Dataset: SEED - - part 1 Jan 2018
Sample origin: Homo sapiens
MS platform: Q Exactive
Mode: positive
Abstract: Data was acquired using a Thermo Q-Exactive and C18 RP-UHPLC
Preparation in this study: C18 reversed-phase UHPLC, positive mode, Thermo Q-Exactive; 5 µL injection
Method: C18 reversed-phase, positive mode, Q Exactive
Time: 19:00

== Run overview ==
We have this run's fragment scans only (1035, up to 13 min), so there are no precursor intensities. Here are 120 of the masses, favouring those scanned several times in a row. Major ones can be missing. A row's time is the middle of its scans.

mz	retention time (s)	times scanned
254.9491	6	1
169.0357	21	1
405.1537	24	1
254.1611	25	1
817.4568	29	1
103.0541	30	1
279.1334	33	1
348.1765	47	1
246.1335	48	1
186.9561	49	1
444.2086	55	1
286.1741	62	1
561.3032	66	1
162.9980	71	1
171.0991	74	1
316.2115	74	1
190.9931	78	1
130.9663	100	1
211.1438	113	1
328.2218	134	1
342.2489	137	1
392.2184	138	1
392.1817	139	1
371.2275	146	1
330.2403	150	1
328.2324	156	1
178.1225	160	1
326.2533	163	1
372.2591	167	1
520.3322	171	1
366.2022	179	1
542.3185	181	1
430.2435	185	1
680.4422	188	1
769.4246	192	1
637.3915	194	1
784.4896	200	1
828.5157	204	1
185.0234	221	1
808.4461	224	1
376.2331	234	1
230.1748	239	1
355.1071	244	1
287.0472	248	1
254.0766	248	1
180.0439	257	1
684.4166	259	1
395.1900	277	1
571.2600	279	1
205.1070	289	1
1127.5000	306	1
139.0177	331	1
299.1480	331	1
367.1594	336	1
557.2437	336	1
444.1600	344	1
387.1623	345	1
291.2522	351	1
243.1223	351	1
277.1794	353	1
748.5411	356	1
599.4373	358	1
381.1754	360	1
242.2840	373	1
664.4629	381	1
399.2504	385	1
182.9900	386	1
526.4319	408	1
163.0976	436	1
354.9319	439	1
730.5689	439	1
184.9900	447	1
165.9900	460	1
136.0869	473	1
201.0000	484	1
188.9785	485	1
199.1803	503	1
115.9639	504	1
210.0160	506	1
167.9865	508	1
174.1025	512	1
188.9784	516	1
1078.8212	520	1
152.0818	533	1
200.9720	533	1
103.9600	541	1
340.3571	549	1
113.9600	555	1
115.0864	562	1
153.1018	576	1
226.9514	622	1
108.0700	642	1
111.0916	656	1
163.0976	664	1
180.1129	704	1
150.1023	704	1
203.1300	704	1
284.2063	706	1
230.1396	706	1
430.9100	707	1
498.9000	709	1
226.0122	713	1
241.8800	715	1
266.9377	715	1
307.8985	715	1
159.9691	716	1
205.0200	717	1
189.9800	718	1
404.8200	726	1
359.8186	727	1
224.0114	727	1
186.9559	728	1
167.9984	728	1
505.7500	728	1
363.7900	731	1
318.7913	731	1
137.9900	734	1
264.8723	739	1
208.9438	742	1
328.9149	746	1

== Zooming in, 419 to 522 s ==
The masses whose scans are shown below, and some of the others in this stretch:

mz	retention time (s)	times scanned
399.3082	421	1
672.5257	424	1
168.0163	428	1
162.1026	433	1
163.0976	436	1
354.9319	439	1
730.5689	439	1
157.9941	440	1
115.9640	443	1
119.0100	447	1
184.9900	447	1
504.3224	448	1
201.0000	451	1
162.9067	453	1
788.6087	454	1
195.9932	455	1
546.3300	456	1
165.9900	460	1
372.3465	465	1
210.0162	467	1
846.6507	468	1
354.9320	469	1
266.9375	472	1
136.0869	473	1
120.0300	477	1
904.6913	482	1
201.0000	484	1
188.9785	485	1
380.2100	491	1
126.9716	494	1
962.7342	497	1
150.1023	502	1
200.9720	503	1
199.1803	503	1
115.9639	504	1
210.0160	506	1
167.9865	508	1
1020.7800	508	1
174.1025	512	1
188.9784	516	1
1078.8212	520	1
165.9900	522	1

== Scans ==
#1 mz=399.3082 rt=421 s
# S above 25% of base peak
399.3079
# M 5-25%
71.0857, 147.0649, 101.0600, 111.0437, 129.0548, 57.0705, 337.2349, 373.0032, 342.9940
Ion formula probably C21H44NaO5+. This ion alone may not settle the call. (p = 0.52)

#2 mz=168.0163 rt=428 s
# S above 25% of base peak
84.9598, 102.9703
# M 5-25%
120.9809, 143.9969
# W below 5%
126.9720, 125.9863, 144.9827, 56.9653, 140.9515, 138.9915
Likely inorganic or metal-containing ion. (p = 0.80)

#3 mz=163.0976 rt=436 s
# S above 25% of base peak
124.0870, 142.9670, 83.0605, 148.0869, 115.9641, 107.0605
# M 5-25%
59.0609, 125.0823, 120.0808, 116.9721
Fragment formulas: 124.0870 C6H10N3+, 107.0605 C6H7N2+, 83.0605 C4H7N2+, 59.0609 C2H7N2+. Ion formula probably C8H11N4+. (p = 0.73)

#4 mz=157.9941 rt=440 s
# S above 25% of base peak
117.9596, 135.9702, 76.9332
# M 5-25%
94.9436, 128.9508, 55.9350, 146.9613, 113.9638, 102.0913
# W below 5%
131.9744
Likely inorganic or metal-containing ion. (p = 0.80)

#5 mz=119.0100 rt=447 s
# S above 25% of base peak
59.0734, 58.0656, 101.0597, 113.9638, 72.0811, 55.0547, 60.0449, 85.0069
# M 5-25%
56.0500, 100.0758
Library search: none. No formula scored well.

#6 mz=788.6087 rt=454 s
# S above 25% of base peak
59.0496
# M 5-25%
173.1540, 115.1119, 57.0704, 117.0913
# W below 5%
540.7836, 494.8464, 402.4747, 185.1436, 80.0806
Ion C40H86NO13+, likely [M+NH4]+ of C40H82O13; structure open. (p = 0.87).
Structure candidates for C40H82O13 [M+NH4]+, most likely first:
  CCCCOCC(C)OCC(C)OCC(C)OCC(C)OCC(C)OCC(C)OCC(C)OCC(C)OCC(C)OCC(C)OCC(C)OCC(C)O, p=40%
  CCCCOC(C)COC(C)COC(C)COC(C)COC(C)COC(C)COC(C)COC(C)COC(C)COC(C)COC(C)COC(C)CO, p=26%
  not listed, p=34%

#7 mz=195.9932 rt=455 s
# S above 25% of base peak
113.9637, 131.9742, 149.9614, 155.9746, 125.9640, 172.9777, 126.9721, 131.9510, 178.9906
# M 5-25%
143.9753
Likely inorganic or metal-containing ion. (p = 0.80)

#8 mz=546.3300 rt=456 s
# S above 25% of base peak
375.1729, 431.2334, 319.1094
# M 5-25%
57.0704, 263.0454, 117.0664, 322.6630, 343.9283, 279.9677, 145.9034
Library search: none. No formula scored well. Low-mass fragments fit 57.0704 C4H9+.

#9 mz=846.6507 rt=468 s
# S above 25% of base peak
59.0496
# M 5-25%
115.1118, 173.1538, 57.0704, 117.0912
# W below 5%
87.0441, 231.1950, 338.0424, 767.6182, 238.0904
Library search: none. No formula scored well. Low-mass fragments fit 173.1538 C10H21O2+, 117.0912 C6H13O2+, 115.1118 C7H15O+, 59.0496 C3H7O+, 57.0704 C4H9+.

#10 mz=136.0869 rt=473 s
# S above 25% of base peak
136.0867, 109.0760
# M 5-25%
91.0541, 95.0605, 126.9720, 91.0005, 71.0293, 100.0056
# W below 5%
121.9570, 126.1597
Ion formula C7H10N3+; adduct and structure open. This scan alone may not settle the call. (p = 0.98)

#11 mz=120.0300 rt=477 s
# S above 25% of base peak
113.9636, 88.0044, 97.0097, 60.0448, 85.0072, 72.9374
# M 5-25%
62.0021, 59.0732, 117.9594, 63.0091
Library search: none. No formula scored well. Neutral losses: CH4O to 88.0044. Low-mass fragments fit 60.0448 C2H6NO+.

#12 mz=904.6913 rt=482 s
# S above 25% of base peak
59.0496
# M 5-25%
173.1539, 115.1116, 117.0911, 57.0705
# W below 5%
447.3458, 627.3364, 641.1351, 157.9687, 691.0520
Peaks explained: 173.1539 C10H21O2+, 59.0496 C3H7O+. Ion formula probably C46H98NO15+. (p = 0.59)

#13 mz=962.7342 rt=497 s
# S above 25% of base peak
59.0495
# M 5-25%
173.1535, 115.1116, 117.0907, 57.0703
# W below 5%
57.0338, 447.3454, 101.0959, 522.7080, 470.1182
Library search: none. No formula scored well. Low-mass fragments fit 173.1535 C10H21O2+, 115.1116 C7H15O+, 59.0495 C3H7O+, 57.0703 C4H9+.

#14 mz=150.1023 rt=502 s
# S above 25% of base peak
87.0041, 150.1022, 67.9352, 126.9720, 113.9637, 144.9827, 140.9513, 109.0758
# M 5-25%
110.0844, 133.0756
Ion formula probably C8H12N3+. The call may need more than this one scan. Much of the strong signal is not assigned to this ion.

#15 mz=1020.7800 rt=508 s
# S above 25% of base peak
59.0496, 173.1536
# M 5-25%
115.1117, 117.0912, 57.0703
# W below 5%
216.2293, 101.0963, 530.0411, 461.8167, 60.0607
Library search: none. No formula scored well. Low-mass fragments fit 173.1536 C10H21O2+, 117.0912 C6H13O2+, 115.1117 C7H15O+, 59.0496 C3H7O+, 57.0703 C4H9+.

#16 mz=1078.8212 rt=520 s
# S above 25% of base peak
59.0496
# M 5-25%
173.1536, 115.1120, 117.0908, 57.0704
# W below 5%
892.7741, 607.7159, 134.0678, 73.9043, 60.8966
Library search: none. No formula scored well. Low-mass fragments fit 173.1536 C10H21O2+, 117.0908 C6H13O2+, 115.1120 C7H15O+, 59.0496 C3H7O+, 57.0704 C4H9+.

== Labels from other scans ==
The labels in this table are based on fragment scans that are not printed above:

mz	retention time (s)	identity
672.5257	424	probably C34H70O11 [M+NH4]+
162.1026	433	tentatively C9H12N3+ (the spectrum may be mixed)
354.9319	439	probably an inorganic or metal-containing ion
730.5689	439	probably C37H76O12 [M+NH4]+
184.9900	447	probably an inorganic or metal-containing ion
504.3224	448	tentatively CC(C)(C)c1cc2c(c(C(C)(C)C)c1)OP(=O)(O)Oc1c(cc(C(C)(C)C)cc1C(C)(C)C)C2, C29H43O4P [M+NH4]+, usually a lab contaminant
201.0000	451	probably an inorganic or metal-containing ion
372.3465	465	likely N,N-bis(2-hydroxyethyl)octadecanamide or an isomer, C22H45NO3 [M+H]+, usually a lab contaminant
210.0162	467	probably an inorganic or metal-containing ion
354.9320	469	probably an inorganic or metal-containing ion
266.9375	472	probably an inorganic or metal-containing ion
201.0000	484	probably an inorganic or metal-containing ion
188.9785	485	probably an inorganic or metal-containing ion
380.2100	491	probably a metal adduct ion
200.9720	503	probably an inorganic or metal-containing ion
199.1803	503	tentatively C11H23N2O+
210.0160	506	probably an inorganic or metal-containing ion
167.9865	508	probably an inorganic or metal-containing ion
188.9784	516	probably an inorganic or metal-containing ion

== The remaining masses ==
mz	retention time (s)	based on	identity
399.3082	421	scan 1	tentatively C21H44NaO5+
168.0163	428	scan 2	probably an inorganic or metal-containing ion
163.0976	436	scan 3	tentatively C8H11N4+
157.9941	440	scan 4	probably an inorganic or metal-containing ion
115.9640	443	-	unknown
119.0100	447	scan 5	unknown
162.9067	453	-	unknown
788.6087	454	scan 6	probably C40H82O13 [M+NH4]+
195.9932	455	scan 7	probably an inorganic or metal-containing ion
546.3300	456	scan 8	unknown
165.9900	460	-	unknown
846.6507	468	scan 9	unknown
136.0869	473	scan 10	probably C7H10N3+
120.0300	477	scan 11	unknown
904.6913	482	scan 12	tentatively C46H98NO15+
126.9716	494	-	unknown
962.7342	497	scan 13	unknown
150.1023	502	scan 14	tentatively C8H12N3+ (the spectrum may be mixed)
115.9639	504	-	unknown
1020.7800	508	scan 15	unknown
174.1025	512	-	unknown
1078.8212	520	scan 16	unknown
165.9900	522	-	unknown